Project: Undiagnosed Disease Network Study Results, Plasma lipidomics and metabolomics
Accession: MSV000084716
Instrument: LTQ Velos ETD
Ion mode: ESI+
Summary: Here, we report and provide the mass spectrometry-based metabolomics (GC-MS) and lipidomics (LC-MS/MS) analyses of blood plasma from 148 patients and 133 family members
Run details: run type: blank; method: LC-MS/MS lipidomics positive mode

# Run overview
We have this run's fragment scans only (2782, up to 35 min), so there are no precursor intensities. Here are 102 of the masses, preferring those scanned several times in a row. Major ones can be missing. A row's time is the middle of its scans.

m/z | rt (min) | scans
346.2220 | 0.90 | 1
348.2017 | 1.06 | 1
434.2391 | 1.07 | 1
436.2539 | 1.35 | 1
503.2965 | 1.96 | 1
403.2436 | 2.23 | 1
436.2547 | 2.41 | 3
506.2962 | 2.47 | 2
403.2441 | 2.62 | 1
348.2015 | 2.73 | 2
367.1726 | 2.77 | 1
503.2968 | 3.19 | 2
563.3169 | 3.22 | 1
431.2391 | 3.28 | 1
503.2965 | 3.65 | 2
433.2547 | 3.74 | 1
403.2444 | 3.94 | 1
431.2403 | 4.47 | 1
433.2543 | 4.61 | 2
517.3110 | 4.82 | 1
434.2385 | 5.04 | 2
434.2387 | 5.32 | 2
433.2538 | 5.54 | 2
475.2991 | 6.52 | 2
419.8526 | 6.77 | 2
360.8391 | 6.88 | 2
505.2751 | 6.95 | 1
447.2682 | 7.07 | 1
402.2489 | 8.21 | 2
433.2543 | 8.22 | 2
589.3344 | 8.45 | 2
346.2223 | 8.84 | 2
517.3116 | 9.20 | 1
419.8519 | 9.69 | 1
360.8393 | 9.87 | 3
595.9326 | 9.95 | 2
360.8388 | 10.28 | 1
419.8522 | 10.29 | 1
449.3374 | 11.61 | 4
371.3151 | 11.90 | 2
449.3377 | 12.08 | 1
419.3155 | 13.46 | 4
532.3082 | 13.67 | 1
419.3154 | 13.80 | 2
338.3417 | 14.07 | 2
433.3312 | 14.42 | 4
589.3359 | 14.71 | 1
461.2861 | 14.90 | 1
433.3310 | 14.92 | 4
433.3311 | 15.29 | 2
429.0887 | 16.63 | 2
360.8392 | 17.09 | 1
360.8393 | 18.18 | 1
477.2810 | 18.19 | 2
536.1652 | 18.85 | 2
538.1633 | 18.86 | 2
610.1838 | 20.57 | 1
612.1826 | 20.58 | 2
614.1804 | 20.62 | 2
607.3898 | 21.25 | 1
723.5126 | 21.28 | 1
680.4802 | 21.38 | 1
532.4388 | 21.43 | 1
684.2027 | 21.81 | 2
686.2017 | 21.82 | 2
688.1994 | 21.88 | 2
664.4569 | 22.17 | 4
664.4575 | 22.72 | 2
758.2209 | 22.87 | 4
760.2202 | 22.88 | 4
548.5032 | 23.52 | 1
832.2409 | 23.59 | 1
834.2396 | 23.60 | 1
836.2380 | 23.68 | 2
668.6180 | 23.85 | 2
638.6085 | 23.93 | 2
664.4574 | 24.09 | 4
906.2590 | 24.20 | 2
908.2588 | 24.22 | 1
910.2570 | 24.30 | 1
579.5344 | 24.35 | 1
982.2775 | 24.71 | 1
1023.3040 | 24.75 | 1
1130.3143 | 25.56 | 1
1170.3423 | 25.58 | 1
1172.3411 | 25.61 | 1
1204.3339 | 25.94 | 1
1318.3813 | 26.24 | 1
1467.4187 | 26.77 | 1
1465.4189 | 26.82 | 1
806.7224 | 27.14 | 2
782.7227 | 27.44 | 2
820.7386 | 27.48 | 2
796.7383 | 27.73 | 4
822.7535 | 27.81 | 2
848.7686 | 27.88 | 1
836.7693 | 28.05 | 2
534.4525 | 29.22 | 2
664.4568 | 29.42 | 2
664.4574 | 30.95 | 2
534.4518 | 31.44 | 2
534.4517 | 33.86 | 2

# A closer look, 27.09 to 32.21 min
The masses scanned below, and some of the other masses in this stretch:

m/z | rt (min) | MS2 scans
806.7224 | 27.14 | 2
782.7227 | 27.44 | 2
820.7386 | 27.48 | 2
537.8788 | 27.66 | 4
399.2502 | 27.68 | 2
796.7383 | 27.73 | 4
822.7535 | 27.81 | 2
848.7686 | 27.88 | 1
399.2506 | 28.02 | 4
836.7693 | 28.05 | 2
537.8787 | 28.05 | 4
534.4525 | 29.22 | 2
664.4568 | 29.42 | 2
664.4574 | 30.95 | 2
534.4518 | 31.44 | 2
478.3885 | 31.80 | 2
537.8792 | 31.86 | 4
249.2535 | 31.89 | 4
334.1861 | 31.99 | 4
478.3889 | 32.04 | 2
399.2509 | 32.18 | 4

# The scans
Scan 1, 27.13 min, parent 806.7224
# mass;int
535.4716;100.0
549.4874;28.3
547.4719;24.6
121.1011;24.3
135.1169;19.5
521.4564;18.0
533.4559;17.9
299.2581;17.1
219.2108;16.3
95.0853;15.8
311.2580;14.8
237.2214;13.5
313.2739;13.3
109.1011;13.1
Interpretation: triacylglycerol; TG 47:2; C50H92O6; [M+NH4]+.
Peak formulas, by exact mass:
95.0853: C7H11+
109.1011: C8H13+
121.1011: C9H13+
135.1169: C10H15+
219.2108: C16H27+
237.2214: C16H29O+
299.2581: C18H35O3+
311.2580: C19H35O3+
313.2739: C19H37O3+
521.4564: C33H61O4+
533.4559: C34H61O4+
535.4716: C34H63O4+
547.4719: C35H63O4+
549.4874: C35H65O4+

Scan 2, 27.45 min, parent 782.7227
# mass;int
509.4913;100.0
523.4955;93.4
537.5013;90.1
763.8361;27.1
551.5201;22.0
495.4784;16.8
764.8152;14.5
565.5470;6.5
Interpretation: Ion formula C48H96NO6+; adduct and structure open.
Peak formulas, by exact mass:
495.4784: C32H63O3+
509.4913: C33H65O3+

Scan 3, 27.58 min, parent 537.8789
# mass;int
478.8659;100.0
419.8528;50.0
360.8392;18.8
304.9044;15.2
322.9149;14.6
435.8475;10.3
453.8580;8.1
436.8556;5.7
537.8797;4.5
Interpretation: Reads as inorganic or metal-containing ion.

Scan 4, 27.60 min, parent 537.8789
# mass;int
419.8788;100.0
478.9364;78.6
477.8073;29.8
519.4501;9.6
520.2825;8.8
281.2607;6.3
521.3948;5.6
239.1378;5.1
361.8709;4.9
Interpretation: Reads as inorganic or metal-containing ion.

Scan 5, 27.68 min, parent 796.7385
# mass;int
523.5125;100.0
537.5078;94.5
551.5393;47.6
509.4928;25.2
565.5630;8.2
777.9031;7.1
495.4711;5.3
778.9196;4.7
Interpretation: Best ion formula, uncertain: C49H98NO6+. A better scan would help confirm this.

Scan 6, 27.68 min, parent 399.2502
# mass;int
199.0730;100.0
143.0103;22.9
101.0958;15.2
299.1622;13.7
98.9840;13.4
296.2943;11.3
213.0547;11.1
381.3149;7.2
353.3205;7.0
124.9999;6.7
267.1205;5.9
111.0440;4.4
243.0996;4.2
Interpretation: [M+H]+ of C18H39O7P, probably Tri(butoxyethyl)phosphate, CCCCOCCOP(=O)(OCCOCCCC)OCCOCCCC. Class: Organic phosphoric acids and derivatives.
Structure candidates for C18H39O7P [M+H]+, most likely first:
Tri(butoxyethyl)phosphate, CCCCOCCOP(=O)(OCCOCCCC)OCCOCCCC 0.89
not listed 0.11
Peak formulas, by exact mass:
98.9840: H4O4P+
101.0958: C6H13O+
111.0440: C6H7O2+
124.9999: C2H6O4P+
143.0103: C2H8O5P+
199.0730: C6H16O5P+
243.0996: C8H20O6P+
299.1622: C12H28O6P+

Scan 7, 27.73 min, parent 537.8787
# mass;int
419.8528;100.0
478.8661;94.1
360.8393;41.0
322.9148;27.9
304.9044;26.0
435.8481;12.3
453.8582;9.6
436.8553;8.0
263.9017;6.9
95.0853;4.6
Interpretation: Reads as inorganic or metal-containing ion.

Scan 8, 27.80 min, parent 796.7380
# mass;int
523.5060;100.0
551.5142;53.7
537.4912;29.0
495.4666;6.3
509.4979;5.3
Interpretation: Best ion formula, uncertain: C49H98NO6+.
Peak formulas, by exact mass:
523.5060: C34H67O3+

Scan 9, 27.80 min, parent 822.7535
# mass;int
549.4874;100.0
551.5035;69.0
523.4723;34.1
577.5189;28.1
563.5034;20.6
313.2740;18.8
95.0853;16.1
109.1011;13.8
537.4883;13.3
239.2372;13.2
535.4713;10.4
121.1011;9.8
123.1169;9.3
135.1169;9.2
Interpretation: Lipid: TG 48:1 (C51H96O6, [M+NH4]+). Sum composition; the individual chains are not resolved.
Peak formulas, by exact mass:
95.0853: C7H11+
109.1011: C8H13+
121.1011: C9H13+
123.1169: C9H15+
135.1169: C10H15+
239.2372: C16H31O+
313.2740: C19H37O3+
523.4723: C33H63O4+
535.4713: C34H63O4+
537.4883: C34H65O4+
549.4874: C35H65O4+
551.5035: C35H67O4+
563.5034: C36H67O4+
577.5189: C37H69O4+

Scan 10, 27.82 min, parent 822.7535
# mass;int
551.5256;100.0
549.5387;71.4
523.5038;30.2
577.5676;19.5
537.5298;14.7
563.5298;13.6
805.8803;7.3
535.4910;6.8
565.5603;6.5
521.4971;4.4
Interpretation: Best ion formula, uncertain: C51H100NO6+.

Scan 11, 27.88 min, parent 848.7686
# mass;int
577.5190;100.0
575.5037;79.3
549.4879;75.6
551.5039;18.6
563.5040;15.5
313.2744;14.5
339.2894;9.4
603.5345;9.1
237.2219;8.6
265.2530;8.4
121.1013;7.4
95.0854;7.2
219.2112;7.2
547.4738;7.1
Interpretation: triacylglycerol; TG 50:2; C53H98O6; [M+NH4]+.
Peak formulas, by exact mass:
95.0854: C7H11+
121.1013: C9H13+
219.2112: C16H27+
237.2219: C16H29O+
265.2530: C18H33O+
313.2744: C19H37O3+
339.2894: C21H39O3+
547.4738: C35H63O4+
549.4879: C35H65O4+
551.5039: C35H67O4+
563.5040: C36H67O4+
575.5037: C37H67O4+
577.5190: C37H69O4+
603.5345: C39H71O4+

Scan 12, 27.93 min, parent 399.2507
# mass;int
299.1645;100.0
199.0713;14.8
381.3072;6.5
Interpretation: Ion formula C18H40O7P+; adduct and structure open. A better scan would help confirm this.

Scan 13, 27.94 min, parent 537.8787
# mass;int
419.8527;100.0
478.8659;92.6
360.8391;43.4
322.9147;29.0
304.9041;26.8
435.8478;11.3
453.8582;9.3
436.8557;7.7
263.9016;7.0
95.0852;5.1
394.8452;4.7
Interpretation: Reads as inorganic or metal-containing ion.

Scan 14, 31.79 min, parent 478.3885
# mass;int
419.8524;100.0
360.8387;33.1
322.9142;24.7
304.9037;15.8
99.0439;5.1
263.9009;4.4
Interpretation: Best ion formula, uncertain: C29H52NO4+. A better scan would help confirm this. Some main peaks are unassigned, so the spectrum may be mixed.

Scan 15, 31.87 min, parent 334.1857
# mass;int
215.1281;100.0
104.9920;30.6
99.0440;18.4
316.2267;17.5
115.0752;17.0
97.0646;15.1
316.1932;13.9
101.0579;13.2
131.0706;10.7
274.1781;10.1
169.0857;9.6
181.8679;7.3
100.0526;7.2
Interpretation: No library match. No confident formula. By mass alone: 131.0706 C6H11O3+, 115.0752 C6H11O2+, 99.0440 C5H7O2+, 97.0646 C6H9O+.

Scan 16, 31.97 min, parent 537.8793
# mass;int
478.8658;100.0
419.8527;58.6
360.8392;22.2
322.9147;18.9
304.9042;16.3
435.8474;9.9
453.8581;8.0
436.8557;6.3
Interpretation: Reads as inorganic or metal-containing ion.

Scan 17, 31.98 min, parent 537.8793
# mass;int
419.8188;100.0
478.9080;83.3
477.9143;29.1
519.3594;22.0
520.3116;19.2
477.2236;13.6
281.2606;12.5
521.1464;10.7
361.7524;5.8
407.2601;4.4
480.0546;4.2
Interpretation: Reads as inorganic or metal-containing ion. A better scan would help confirm this.

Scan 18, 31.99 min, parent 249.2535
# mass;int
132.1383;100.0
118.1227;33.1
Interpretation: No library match. No confident formula. By mass alone: 132.1383 C7H18NO+, 118.1227 C6H16NO+.

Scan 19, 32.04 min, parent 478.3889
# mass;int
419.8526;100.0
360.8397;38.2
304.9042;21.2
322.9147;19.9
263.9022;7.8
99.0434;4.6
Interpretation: Best ion formula, uncertain: C29H52NO4+. A better scan would help confirm this. Some main peaks are unassigned, so the spectrum may be mixed.

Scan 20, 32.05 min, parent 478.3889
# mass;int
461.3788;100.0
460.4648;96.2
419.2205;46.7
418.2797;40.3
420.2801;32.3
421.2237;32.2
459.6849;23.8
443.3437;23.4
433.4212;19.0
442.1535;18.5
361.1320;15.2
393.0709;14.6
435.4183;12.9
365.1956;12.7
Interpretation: Best ion formula, uncertain: C29H52NO4+.

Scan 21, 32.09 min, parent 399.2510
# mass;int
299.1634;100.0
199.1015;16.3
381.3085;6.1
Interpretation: Ion formula C18H40O7P+; adduct and structure open. A better scan would help confirm this.

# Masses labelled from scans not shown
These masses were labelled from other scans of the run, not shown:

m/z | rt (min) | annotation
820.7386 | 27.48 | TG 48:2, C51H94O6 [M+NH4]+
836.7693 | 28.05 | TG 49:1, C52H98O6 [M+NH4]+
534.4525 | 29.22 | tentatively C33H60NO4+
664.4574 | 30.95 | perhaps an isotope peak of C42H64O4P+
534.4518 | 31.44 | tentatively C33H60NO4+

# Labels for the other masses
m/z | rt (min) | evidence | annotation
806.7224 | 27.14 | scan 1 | TG 47:2, C50H92O6 [M+NH4]+
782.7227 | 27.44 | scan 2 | C48H96NO6+
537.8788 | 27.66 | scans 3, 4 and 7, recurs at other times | probably an inorganic or metal-containing ion (perhaps background, or a peak's tail)
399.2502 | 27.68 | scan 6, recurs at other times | likely Tri(butoxyethyl)phosphate, C18H39O7P [M+H]+, usually a lab contaminant (perhaps background, or a peak's tail)
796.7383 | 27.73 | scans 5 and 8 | tentatively C49H98NO6+
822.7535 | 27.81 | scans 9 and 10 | TG 48:1, C51H96O6 [M+NH4]+
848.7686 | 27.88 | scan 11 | TG 50:2, C53H98O6 [M+NH4]+
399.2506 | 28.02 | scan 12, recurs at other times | probably C18H40O7P+ (perhaps background, or a peak's tail)
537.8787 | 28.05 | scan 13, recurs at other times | probably an inorganic or metal-containing ion (perhaps background, or a peak's tail)
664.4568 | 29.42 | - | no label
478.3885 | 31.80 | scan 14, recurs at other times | tentatively C29H52NO4+ (the spectrum may be mixed) (perhaps background, or a peak's tail)
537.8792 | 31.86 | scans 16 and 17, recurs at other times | probably an inorganic or metal-containing ion (perhaps background, or a peak's tail)
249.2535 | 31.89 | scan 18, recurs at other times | no label (perhaps background, or a peak's tail)
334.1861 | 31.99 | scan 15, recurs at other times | no label (perhaps background, or a peak's tail)
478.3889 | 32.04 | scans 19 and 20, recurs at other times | tentatively C29H52NO4+ (the spectrum may be mixed) (perhaps background, or a peak's tail)
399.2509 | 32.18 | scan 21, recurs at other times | probably C18H40O7P+ (perhaps background, or a peak's tail)